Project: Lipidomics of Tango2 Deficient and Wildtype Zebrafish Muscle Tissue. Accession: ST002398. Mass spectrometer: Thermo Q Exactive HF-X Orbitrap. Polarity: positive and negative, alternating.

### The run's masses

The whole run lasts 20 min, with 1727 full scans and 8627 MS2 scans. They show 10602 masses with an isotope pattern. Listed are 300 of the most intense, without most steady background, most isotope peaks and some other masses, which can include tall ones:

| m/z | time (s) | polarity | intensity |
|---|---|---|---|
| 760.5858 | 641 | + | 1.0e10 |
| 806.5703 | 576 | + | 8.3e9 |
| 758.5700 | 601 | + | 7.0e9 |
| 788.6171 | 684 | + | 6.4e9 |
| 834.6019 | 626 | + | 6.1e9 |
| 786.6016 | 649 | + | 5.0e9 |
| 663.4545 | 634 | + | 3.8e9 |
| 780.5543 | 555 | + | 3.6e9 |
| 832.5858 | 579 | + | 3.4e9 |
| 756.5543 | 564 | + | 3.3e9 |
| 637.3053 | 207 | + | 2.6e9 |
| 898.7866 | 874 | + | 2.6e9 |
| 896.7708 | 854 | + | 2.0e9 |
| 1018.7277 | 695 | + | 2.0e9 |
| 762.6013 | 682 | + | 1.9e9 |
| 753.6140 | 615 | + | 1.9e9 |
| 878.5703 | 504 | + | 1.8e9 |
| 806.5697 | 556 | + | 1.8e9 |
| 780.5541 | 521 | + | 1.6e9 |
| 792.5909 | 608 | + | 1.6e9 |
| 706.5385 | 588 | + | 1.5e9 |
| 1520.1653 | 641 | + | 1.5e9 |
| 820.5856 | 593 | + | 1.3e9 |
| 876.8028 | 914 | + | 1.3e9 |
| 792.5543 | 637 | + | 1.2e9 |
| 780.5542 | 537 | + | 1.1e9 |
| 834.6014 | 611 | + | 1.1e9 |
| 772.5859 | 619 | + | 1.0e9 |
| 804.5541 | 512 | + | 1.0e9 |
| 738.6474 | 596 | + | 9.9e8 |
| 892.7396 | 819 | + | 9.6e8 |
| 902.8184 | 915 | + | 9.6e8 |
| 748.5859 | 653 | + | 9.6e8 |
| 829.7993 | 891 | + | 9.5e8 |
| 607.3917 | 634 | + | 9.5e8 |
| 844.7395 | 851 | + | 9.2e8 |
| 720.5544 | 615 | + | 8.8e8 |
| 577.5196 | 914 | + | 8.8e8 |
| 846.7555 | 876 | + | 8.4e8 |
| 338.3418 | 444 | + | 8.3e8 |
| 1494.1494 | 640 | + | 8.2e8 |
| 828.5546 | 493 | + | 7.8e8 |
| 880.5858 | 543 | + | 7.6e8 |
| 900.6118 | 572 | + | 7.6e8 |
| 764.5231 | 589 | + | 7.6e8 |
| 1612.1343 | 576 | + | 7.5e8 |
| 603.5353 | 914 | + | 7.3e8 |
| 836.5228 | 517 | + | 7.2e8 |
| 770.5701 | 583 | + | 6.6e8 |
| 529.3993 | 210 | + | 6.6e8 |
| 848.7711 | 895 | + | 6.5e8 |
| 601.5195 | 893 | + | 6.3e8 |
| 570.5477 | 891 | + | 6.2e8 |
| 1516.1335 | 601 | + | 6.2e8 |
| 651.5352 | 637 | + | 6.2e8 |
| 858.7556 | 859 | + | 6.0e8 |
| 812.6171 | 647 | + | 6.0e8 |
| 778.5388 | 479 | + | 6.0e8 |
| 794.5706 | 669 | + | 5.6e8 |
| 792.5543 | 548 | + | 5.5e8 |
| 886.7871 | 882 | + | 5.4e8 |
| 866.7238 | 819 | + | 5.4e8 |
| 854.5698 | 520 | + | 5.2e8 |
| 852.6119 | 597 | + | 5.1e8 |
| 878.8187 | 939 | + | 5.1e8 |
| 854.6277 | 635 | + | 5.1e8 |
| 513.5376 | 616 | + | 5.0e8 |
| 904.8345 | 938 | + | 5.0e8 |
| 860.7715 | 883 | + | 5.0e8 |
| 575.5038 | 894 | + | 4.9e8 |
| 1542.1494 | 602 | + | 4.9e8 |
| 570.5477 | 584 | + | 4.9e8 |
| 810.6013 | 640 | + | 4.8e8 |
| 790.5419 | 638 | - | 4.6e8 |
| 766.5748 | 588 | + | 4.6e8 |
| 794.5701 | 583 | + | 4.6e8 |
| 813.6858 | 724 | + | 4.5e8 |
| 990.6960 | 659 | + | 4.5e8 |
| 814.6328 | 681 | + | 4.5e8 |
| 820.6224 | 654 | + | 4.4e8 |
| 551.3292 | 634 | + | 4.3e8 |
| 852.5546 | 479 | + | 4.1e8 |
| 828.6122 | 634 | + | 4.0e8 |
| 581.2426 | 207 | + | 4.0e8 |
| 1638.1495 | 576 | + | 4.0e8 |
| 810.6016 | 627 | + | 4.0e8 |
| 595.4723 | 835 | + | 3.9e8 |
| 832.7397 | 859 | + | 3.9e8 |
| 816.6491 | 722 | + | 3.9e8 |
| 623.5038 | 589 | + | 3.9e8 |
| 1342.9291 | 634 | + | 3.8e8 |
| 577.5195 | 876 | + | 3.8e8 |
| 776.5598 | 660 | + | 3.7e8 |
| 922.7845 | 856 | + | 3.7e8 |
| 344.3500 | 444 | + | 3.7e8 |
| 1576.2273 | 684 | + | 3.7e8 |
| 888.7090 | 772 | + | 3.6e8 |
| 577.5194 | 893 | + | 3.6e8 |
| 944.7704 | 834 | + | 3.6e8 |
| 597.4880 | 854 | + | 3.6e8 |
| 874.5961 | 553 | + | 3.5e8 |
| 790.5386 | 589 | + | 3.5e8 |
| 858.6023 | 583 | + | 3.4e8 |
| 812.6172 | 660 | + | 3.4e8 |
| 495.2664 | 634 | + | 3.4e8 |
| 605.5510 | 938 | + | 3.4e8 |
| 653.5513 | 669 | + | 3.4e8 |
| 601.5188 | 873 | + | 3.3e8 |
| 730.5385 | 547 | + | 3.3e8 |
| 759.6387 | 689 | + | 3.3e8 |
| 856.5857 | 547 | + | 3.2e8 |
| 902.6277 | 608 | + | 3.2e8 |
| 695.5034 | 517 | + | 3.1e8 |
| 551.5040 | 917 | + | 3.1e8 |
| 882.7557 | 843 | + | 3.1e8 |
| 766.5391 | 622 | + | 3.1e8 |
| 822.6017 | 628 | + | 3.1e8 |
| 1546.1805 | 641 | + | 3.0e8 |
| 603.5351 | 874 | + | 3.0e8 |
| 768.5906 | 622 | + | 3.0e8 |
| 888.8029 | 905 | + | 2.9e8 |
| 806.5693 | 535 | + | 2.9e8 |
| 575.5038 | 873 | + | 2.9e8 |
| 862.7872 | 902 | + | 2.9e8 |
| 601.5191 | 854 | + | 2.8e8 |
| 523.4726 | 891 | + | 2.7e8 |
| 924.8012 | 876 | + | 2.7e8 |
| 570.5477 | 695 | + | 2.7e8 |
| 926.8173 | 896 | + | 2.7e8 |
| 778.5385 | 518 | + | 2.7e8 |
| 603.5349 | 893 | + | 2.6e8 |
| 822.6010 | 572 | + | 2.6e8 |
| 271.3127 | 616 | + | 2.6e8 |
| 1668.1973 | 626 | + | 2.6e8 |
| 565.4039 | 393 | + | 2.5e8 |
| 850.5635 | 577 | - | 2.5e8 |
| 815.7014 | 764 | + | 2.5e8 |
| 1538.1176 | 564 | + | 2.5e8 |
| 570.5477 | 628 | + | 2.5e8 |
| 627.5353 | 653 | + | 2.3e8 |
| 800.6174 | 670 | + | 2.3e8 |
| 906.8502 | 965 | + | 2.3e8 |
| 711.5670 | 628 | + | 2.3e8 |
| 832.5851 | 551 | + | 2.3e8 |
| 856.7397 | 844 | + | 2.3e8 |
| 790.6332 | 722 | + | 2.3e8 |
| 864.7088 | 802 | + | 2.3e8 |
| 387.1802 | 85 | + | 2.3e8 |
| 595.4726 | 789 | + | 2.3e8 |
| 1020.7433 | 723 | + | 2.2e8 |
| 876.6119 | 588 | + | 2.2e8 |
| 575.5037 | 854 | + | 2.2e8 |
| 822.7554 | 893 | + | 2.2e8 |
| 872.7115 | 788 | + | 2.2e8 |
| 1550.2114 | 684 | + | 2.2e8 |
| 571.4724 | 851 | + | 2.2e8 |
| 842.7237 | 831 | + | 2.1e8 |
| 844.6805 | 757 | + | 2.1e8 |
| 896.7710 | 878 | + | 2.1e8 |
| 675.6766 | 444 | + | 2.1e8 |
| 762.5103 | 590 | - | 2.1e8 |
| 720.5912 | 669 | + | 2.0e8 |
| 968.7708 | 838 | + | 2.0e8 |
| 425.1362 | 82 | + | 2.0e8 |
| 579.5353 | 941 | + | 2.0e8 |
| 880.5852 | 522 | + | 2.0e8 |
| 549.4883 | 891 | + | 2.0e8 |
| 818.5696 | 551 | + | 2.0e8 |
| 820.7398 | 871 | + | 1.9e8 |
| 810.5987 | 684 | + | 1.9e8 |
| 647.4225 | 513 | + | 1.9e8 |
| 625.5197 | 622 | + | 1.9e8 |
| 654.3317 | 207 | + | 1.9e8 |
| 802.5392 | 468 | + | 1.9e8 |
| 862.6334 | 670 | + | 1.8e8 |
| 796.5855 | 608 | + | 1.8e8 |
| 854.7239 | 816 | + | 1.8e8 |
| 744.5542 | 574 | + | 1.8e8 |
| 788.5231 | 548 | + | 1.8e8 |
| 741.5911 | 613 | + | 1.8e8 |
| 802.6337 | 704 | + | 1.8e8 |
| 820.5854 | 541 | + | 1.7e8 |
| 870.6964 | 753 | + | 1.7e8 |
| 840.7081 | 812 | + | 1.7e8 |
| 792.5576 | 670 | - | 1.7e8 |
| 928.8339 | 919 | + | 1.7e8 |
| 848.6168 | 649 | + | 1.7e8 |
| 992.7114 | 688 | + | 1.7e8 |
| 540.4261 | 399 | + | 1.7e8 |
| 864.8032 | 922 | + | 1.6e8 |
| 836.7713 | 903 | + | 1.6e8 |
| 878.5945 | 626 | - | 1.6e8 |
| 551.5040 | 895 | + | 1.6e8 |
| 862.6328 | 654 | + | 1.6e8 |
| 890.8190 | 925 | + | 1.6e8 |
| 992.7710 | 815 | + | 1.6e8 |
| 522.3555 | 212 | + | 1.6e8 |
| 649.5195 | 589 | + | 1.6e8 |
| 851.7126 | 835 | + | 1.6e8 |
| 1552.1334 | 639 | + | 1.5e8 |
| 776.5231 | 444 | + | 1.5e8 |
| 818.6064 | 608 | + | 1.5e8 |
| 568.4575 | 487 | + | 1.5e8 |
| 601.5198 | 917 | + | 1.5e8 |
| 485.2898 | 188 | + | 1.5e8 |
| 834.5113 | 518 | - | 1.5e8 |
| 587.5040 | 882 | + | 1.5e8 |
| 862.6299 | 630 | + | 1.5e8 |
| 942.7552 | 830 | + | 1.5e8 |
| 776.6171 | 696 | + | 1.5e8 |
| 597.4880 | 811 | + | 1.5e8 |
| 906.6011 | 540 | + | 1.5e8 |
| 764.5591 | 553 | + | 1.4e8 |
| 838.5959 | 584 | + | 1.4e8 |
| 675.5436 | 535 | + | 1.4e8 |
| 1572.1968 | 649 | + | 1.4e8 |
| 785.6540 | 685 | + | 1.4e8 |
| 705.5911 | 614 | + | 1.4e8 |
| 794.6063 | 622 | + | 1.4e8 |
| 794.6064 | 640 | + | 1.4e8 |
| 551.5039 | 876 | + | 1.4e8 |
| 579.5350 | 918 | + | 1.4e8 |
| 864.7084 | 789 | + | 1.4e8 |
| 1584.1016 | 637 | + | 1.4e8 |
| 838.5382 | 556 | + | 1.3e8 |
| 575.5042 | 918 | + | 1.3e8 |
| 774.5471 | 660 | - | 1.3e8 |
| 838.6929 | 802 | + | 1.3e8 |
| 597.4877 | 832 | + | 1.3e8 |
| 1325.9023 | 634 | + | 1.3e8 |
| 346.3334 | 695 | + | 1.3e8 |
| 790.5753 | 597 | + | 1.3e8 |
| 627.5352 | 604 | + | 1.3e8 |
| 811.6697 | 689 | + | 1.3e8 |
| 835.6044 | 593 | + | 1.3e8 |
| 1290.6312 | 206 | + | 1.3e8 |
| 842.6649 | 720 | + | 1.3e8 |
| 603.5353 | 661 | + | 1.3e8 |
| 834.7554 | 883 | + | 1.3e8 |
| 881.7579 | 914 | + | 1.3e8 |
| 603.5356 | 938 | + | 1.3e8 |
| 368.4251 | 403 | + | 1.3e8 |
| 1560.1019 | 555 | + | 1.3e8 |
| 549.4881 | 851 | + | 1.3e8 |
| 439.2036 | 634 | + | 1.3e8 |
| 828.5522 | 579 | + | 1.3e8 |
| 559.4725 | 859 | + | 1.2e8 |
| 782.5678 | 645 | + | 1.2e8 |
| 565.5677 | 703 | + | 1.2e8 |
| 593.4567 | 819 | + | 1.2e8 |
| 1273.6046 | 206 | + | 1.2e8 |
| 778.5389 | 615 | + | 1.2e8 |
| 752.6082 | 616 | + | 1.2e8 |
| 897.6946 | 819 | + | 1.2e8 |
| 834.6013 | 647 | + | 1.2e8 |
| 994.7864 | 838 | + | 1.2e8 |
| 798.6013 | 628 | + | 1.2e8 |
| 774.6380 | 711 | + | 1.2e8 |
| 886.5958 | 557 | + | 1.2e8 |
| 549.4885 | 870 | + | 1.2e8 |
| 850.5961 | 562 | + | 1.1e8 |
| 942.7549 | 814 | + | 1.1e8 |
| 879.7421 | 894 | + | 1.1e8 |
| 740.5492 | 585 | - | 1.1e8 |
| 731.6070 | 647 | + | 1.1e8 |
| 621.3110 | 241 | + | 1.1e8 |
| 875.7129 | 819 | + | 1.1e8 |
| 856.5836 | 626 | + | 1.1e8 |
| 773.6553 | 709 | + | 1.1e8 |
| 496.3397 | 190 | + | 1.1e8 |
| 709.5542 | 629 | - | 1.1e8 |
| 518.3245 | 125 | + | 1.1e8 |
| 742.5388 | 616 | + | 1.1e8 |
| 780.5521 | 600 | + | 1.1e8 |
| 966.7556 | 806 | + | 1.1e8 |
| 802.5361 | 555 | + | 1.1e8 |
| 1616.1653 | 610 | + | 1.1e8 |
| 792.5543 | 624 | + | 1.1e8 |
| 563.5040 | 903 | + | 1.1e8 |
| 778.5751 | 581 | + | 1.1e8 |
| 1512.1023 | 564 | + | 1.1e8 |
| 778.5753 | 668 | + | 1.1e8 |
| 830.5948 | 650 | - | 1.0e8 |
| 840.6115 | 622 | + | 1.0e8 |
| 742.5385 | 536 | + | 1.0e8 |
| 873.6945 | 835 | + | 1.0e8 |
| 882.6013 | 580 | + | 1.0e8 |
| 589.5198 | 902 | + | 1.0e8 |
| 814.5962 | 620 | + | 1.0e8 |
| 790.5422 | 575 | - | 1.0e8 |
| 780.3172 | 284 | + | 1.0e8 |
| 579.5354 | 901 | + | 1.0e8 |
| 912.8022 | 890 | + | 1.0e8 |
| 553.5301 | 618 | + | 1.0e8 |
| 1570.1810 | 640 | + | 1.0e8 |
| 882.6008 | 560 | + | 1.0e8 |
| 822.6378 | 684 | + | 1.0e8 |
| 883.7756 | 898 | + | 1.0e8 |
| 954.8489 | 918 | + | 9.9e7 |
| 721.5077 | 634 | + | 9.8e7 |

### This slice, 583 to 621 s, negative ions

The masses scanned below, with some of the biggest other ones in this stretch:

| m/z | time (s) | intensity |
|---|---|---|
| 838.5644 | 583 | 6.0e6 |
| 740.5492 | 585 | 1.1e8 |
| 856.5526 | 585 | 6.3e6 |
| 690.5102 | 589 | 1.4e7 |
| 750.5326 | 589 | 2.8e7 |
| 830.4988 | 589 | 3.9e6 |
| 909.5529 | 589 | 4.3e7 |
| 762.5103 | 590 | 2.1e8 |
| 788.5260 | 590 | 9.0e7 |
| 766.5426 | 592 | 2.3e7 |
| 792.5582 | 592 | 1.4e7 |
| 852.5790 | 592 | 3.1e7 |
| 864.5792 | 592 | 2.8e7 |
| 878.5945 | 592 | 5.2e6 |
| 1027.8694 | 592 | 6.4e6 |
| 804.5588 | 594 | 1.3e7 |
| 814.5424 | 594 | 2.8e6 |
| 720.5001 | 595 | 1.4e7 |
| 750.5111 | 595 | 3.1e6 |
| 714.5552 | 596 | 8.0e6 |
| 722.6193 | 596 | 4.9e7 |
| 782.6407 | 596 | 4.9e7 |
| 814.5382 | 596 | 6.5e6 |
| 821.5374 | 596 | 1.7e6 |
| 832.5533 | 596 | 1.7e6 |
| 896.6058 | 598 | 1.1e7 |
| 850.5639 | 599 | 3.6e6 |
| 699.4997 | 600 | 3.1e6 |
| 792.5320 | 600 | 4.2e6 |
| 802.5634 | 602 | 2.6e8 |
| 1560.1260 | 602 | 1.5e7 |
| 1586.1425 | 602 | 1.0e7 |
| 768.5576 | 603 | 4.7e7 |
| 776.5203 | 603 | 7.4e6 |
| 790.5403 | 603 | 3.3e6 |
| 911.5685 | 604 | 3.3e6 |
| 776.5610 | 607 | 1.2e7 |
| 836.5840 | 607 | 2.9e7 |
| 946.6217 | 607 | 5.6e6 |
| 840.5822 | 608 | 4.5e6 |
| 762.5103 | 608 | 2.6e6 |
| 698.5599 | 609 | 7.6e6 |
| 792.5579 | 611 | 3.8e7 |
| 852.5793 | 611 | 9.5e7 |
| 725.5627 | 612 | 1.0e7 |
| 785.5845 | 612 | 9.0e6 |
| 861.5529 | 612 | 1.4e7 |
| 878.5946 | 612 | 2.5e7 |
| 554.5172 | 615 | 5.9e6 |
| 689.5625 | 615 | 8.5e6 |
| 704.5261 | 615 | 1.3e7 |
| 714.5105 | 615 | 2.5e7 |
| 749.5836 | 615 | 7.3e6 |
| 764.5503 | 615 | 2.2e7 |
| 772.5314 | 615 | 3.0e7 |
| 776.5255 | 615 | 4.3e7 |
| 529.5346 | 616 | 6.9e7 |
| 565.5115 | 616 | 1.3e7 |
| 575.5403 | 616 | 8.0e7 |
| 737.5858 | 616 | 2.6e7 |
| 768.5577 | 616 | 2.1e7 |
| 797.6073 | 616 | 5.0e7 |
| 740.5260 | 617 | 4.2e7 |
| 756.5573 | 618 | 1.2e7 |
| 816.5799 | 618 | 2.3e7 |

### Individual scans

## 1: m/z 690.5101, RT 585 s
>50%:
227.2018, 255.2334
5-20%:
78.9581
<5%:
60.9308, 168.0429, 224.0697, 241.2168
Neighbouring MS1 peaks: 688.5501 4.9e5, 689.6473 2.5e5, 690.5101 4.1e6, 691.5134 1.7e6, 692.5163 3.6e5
A weak lead: PE 32:0, C37H74NO8P, [M-H]-. (p = 0.56).
Assigned peaks: 255.2334 C16H31O2- | 227.2018 C14H27O2- | 168.0429 C4H11NO4P-

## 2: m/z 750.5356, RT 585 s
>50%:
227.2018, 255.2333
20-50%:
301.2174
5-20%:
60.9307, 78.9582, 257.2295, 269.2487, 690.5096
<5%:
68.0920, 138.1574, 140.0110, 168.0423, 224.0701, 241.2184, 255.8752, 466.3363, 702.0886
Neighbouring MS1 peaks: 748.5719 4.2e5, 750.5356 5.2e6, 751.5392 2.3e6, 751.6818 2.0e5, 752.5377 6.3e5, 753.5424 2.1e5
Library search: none. Formula candidates: C46H72NO7-, score 0.19.

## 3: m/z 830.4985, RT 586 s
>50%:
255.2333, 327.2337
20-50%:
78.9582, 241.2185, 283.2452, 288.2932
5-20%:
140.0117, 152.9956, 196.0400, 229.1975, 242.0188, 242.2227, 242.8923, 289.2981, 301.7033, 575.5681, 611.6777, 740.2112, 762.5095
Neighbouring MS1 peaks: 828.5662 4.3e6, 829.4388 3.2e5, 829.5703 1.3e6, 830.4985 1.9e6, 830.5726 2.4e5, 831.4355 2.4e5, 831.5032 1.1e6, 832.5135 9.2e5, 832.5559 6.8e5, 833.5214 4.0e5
Probably PE 38:6, C43H74NO8P, as [M-H+HCOONa]-. Another ion of the same compound would help confirm this. (p = 0.87).
Assigned peaks: 288.2932 C17H38NO2- | 283.2452 C21H31- | 255.2333 C16H31O2- | 241.2185 C15H29O2- | 229.1975 C17H25-

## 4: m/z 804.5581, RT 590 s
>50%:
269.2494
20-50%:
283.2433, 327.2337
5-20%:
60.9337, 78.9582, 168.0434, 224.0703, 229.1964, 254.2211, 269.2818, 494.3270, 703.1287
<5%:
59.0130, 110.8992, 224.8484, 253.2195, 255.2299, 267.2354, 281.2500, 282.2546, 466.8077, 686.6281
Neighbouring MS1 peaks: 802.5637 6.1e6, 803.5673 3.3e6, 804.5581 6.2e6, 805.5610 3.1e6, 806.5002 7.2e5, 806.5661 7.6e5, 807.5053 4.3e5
Likely formula C46H80NO8P ([M-H]-, ion C46H79NO8P-). (p = 0.91). Class: Glycerophospholipids.
Assigned peaks: 283.2433 C21H31- | 269.2494 C17H33O2- | 229.1964 C17H25- | 224.0703 C7H15NO5P- | 168.0434 C4H11NO4P-

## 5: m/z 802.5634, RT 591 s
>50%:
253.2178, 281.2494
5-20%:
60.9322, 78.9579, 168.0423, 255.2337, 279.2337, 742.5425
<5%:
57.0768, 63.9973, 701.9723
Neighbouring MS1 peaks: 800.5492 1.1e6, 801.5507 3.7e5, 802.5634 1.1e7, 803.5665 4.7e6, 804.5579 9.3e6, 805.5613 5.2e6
Level 3: PC 16:1_18:1 | C42H80NO8P | [M+HCOO]-.
Assigned peaks: 742.5425 C41H77NO8P- (loss of C2H4O2) | 281.2494 C18H33O2- | 279.2337 C18H31O2- | 255.2337 C16H31O2- | 253.2178 C16H29O2-

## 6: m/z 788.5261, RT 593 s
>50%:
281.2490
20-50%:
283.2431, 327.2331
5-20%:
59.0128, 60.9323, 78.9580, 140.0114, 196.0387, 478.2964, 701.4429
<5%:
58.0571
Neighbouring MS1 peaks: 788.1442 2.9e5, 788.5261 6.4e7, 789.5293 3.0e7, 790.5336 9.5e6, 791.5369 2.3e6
phosphatidylethanolamine; PE 18:1_22:6; C45H76NO8P; [M-H]-.
Assigned peaks: 283.2431 C21H31- | 281.2490 C18H33O2- | 196.0387 C5H11NO5P- | 140.0114 C2H7NO4P-

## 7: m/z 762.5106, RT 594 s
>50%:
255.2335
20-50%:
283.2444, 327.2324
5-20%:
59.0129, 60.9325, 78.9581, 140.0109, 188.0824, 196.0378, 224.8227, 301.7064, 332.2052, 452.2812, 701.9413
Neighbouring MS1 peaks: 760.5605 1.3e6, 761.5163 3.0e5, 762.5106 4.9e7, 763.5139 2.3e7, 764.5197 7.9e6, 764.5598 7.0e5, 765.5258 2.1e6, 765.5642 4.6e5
Appears at about the same time as scan 3, and together they fit one molecule, C43H74NO8P, as [M-H+HCOONa]- there and [M-H]- here. The fragments point to phosphatidylethanolamine: PE 16:0_22:6, C43H74NO8P, [M-H]-.
Assigned peaks: 327.2324 C15H36O5P- | 283.2444 C21H31- | 255.2335 C16H31O2-

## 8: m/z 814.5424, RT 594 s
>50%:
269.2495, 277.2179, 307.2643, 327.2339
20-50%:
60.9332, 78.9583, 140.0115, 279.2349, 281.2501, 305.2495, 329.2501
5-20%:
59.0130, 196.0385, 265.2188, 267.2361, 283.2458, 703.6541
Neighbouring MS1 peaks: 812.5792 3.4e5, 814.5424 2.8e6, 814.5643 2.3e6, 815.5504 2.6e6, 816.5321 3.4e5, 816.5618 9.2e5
Tentative composition C45H78NNaO8P-. Another ion of the same compound would help confirm this. (p = 0.69).
Assigned peaks: 329.2501 C22H33O2- | 327.2339 C22H31O2- | 305.2495 C20H33O2- | 283.2458 C21H31- | 281.2501 C18H33O2- | 279.2349 C18H31O2- | 277.2179 C18H29O2- | 269.2495 C17H33O2- | 265.2188 C17H29O2-

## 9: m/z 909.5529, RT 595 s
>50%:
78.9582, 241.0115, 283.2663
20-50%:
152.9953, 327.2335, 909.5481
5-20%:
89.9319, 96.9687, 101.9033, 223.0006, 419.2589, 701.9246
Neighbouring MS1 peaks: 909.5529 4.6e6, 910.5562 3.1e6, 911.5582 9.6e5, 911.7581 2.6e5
Fragments are those of a phosphatidylinositol. Mass fits PI 18:0_22:6, C49H83O13P, as [M-H]-.
Assigned peaks: 909.5481 C49H82O13P- precursor | 283.2663 C18H35O2-

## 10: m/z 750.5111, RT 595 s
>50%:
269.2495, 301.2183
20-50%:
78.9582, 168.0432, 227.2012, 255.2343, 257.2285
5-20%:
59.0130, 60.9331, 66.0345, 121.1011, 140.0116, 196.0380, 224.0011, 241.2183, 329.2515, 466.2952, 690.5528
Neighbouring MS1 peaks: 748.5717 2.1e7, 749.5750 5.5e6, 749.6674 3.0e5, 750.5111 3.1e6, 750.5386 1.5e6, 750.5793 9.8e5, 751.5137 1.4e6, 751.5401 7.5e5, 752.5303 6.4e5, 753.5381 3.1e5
[M-H]- of PE 17:0_20:5, C42H74NO8P (rule-based lipid annotation). Double-bond positions are not determined.
Assigned peaks: 466.2952 C22H45NO7P- | 329.2515 C22H33O2- | 301.2183 C20H29O2- | 269.2495 C17H33O2- | 257.2285 C19H29- | 255.2343 C16H31O2- | 241.2183 C15H29O2- | 196.0380 C5H11NO5P- | 168.0432 C4H11NO4P- | 140.0116 C2H7NO4P- | 66.0345 C4H4N-

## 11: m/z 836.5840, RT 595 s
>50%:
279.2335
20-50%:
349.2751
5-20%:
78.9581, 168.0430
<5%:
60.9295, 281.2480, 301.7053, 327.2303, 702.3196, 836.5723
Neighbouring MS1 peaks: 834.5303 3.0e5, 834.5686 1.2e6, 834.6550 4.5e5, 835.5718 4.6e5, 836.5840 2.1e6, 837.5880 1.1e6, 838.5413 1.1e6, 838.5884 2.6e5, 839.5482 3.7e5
Lipid PC O-38:6 (C46H82NO7P, [M+HCOO]-); chains and positions are not fixed. This scan alone may not settle the call. (p = 0.90).
Assigned peaks: 349.2751 C22H37O3- | 279.2335 C18H31O2- | 168.0430 C4H11NO4P-

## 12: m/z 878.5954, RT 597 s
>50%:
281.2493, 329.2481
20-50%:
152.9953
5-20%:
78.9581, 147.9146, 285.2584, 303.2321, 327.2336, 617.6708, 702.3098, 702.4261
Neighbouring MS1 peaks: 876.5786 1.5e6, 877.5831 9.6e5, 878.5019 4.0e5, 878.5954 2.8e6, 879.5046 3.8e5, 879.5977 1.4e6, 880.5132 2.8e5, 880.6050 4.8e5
Composition C49H85NO10P-; not identified further. This scan alone may not settle the call.

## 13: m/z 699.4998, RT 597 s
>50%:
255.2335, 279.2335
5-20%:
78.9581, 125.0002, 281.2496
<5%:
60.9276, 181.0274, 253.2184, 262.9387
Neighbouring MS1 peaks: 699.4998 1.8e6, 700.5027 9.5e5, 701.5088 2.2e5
Likely formula C39H73O8P ([M-H]-, ion C39H72O8P-). (p = 0.98). Class: Glycerophospholipids.
Assigned peaks: 281.2496 C18H33O2- | 279.2335 C18H31O2- | 255.2335 C16H31O2-

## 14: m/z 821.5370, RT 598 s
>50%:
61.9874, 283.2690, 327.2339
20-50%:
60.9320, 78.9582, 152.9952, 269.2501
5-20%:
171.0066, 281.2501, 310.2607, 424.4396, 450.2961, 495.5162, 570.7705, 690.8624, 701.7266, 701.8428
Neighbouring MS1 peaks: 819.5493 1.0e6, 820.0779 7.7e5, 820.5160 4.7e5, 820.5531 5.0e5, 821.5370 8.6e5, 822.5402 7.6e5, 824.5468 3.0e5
Tentative composition C46H78O10P-. Much of the strong signal is not assigned to this ion.

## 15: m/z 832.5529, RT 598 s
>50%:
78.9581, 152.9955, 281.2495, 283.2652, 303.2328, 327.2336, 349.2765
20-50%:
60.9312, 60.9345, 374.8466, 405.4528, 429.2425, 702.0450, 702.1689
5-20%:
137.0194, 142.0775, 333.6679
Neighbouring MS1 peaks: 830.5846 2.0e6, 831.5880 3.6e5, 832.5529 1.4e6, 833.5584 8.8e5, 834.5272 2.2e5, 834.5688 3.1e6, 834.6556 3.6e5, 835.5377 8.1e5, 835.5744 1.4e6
Tentative composition C47H79NO9P-. Another ion of the same compound would help confirm this. (p = 0.50).
Assigned peaks: 429.2425 C22H38O6P- | 349.2765 C22H37O3- | 303.2328 C20H31O2- | 283.2652 C18H35O2- | 281.2495 C18H33O2-

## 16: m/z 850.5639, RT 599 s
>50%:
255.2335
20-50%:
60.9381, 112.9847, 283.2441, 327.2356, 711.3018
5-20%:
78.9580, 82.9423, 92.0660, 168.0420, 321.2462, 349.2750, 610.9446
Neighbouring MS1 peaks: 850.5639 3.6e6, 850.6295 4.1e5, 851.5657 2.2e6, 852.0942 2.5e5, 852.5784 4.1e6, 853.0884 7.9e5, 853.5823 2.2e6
Probably PC 38:6, C46H80NO8P, as [M+HCOO]-. This scan alone may not settle the call. (p = 0.87).
Assigned peaks: 349.2750 C22H37O3- | 327.2356 C22H31O2- | 321.2462 C20H33O3- | 283.2441 C21H31- | 255.2335 C16H31O2-

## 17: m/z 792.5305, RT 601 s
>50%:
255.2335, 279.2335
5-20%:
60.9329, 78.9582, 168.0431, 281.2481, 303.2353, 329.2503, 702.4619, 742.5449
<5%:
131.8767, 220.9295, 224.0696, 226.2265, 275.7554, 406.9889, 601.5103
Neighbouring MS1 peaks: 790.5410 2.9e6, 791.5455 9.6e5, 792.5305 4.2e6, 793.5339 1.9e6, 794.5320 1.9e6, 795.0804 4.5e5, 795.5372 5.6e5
Appears at about the same time as scan 5, and together they fit one molecule, C42H80NO8P, as [M+HCOO]- there and [M+Cl]- here. A weak lead: PC 34:2, C42H80NO8P, [M+Cl]-. (p = 0.52).
Assigned peaks: 329.2503 C22H33O2- | 303.2353 C20H31O2- | 279.2335 C18H31O2- | 255.2335 C16H31O2-

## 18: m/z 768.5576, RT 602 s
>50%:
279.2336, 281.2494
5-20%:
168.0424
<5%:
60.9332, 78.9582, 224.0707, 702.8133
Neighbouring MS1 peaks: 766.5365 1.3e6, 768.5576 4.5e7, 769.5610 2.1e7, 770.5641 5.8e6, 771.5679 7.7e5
Likely formula C43H80NO8P ([M-H]-, ion C43H79NO8P-). (p = 0.99). Class: Glycerophospholipids.
Assigned peaks: 281.2494 C18H33O2- | 279.2336 C18H31O2-
Possible structures for C43H80NO8P [M-H]- (probability): PE-NMe2(18:2(9Z,12Z)/18:1(9Z)), CCCCCC=CCC=CCCCCCCCC(=O)OCC(COP(=O)(O)OCCN(C)C)OC(=O)CCCCCCCC=CCCCCCCCC 14% | PE-NMe2(18:1(9Z)/18:2(9Z,12Z)), CCCCCC=CCC=CCCCCCCCC(=O)OC(COC(=O)CCCCCCCC=CCCCCCCCC)COP(=O)(O)OCCN(C)C 3% | other 83%

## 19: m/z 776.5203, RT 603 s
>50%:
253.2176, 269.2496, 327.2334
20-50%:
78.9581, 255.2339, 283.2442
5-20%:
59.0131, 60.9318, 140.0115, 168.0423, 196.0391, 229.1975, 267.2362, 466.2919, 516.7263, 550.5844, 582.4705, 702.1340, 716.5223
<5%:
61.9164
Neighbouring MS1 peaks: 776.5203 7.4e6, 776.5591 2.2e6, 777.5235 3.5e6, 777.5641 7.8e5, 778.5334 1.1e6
Fragments are those of a phosphatidylethanolamine. Mass fits PE 17:0_22:6, C44H76NO8P, as [M-H]-.
Assigned peaks: 283.2442 C21H31- | 269.2496 C17H33O2- | 255.2339 C16H31O2- | 253.2176 C16H29O2- | 229.1975 C17H25- | 196.0391 C5H11NO5P- | 140.0115 C2H7NO4P-

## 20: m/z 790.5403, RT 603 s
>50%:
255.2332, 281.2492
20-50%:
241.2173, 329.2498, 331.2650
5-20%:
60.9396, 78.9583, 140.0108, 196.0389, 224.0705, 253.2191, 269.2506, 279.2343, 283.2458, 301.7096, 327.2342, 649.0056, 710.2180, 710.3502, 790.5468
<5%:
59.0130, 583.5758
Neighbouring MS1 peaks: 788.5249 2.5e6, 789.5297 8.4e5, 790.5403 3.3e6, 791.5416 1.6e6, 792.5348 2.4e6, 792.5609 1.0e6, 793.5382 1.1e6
Probably PE 38:3, C43H80NO8P, as [M+Na-2H]-. Another ion of the same compound would help confirm this. (p = 0.79).
Assigned peaks: 790.5468 C43H78NNaO8P- precursor | 329.2498 C22H33O2- | 327.2342 C22H31O2- | 283.2458 C21H31- | 281.2492 C18H33O2- | 279.2343 C18H31O2- | 269.2506 C17H33O2- | 255.2332 C16H31O2- | 253.2191 C16H29O2- | 241.2173 C15H29O2-

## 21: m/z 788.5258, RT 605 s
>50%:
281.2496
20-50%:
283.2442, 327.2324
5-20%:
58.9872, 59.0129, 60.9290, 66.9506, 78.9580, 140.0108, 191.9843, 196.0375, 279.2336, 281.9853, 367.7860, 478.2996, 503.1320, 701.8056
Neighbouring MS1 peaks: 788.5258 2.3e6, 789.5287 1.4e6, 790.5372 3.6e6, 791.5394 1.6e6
Fragments are those of a phosphatidylethanolamine. Mass fits PE 18:1_22:6, C45H76NO8P, as [M-H]-. Chain lengths come from the fragments; sn-positions and double-bond positions are open.
Assigned peaks: 478.2996 C30H40NO4- | 327.2324 C15H36O5P- | 283.2442 C21H31- | 281.2496 C18H33O2- | 279.2336 C18H31O2-

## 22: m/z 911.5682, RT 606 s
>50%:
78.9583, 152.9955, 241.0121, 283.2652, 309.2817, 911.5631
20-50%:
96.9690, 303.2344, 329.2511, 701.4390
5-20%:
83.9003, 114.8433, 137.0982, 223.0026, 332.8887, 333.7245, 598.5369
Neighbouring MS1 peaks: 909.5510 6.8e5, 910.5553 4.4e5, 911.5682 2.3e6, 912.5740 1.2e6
PI 40:5, C49H85O13P, [M-H]-; phosphatidylinositol by its class-specific fragments. Only the total of carbons and double bonds is known.
Assigned peaks: 911.5631 C49H84O13P- precursor | 598.5369 C40H70O3-• | 329.2511 C22H33O2- | 309.2817 C20H37O2- | 303.2344 C20H31O2- | 283.2652 C18H35O2- | 241.0121 C6H10O8P- | 223.0026 C6H8O7P- | 152.9955 C3H6O5P- | 137.0982 C9H13O-

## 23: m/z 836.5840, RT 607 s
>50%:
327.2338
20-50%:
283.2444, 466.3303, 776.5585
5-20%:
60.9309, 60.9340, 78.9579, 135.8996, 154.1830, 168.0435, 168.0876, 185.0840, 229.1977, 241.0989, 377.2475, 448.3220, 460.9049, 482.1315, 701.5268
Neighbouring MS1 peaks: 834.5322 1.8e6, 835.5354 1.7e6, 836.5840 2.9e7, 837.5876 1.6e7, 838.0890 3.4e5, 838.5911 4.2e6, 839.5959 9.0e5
A weak lead: PC O-38:6, C46H82NO7P, [M+HCOO]-. (p = 0.66).
Assigned peaks: 466.3303 C23H49NO6P- | 377.2475 C19H38O5P- | 283.2444 C21H31- | 229.1977 C17H25- | 168.0876 C5H14NO5- | 168.0435 C4H11NO4P-

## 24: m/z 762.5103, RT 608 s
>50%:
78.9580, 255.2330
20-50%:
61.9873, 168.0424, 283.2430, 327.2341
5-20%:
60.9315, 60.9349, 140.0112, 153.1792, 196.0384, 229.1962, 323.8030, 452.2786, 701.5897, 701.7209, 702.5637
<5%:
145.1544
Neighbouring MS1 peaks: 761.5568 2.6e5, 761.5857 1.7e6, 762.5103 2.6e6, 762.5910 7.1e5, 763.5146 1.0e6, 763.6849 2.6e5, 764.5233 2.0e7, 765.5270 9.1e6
Level 3: PE 16:0_22:6 | C43H74NO8P | [M-H]-.
Assigned peaks: 452.2786 C21H43NO7P- | 327.2341 C22H31O2- | 283.2430 C21H31- | 255.2330 C16H31O2- | 229.1962 C17H25- | 196.0384 C5H11NO5P- | 140.0112 C6H4O4-•

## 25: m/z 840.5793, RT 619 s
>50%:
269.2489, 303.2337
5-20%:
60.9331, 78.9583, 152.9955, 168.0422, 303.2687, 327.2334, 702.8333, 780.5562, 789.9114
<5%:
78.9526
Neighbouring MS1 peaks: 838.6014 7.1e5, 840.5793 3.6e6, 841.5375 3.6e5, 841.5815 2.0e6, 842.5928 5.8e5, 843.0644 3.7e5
The fragments point to phosphatidylcholine: PC 17:0_20:4, C45H82NO8P, [M+HCOO]-.
Assigned peaks: 780.5562 C44H79NO8P- (loss of C2H4O2) | 303.2337 C20H31O2- | 269.2489 C17H33O2- | 152.9955 C3H6O5P-

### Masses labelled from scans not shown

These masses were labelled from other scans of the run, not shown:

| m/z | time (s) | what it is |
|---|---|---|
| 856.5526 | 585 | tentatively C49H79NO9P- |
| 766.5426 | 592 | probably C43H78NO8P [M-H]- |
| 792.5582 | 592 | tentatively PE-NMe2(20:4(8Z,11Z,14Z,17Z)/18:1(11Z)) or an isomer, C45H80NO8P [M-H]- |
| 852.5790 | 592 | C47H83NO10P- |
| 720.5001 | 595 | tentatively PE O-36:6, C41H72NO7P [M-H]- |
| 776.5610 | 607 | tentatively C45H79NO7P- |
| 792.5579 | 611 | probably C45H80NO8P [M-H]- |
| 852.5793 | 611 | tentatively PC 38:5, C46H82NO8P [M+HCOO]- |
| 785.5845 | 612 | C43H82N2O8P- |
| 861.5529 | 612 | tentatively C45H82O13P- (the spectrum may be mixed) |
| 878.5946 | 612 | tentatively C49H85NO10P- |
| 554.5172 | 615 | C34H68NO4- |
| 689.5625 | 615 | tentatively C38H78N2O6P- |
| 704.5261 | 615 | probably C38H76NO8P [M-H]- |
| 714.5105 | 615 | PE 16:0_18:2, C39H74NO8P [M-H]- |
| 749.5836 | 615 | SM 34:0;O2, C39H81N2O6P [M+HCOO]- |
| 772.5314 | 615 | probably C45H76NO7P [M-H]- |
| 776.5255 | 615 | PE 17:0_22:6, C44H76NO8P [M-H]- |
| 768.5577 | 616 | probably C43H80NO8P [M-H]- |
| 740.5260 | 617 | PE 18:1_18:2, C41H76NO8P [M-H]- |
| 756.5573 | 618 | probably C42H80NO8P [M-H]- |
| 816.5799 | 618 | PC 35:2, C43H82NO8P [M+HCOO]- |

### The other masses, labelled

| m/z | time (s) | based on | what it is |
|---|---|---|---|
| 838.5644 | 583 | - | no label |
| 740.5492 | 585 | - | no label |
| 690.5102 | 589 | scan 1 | tentatively PE 32:0, C37H74NO8P [M-H]- |
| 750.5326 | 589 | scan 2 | no label |
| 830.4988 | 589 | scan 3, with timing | probably [M-H+HCOONa]- of the molecule that gives 762.5103 (PE 16:0_22:6) |
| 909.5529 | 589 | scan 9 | PI 18:0_22:6, C49H83O13P [M-H]- |
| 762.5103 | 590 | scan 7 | PE 16:0_22:6, C43H74NO8P [M-H]- |
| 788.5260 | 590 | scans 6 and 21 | PE 18:1_22:6, C45H76NO8P [M-H]- |
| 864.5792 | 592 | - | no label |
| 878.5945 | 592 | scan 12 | probably C49H85NO10P- |
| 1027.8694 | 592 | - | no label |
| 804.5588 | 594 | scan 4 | probably C46H80NO8P [M-H]- |
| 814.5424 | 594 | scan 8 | tentatively C45H78NNaO8P- |
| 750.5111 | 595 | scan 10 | PE 17:0_20:5, C42H74NO8P [M-H]- |
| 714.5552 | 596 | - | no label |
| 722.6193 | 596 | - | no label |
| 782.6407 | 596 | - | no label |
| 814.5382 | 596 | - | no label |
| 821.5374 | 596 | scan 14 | tentatively C46H78O10P- (the spectrum may be mixed) |
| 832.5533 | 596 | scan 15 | tentatively C47H79NO9P- |
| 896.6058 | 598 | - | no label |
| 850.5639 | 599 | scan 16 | likely PC 38:6, C46H80NO8P [M+HCOO]- |
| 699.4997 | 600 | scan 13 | probably C39H73O8P [M-H]- |
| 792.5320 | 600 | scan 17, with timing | probably [M+Cl]- of the molecule that gives 802.5634 (PC 16:1_18:1) |
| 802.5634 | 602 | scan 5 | PC 16:1_18:1, C42H80NO8P [M+HCOO]- |
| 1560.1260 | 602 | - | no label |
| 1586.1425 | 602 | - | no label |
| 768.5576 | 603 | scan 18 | probably C43H80NO8P [M-H]- |
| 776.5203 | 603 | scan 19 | PE 17:0_22:6, C44H76NO8P [M-H]- |
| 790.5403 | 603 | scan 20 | likely PE 38:3, C43H80NO8P [M+Na-2H]- |
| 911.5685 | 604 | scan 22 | PI 40:5, C49H85O13P [M-H]- |
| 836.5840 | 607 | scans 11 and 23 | likely PC O-38:6, C46H82NO7P [M+HCOO]- |
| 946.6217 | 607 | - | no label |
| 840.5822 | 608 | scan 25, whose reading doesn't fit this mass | no label |
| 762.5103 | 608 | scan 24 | PE 16:0_22:6, C43H74NO8P [M-H]- |
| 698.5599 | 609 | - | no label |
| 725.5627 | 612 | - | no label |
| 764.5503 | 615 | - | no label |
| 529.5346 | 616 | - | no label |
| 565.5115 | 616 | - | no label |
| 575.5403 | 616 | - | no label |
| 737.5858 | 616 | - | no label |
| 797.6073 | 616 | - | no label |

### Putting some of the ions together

- At 590 s, 2 masses probably come from one molecule, PE 16:0_22:6 (C43H74NO8P): 762.5103 [M-H]- and 830.4988 [M-H+HCOONa]-.
- At 602 s, 2 masses probably come from one molecule, PC 16:1_18:1 (C42H80NO8P): 802.5634 [M+HCOO]- and 792.5320 [M+Cl]-.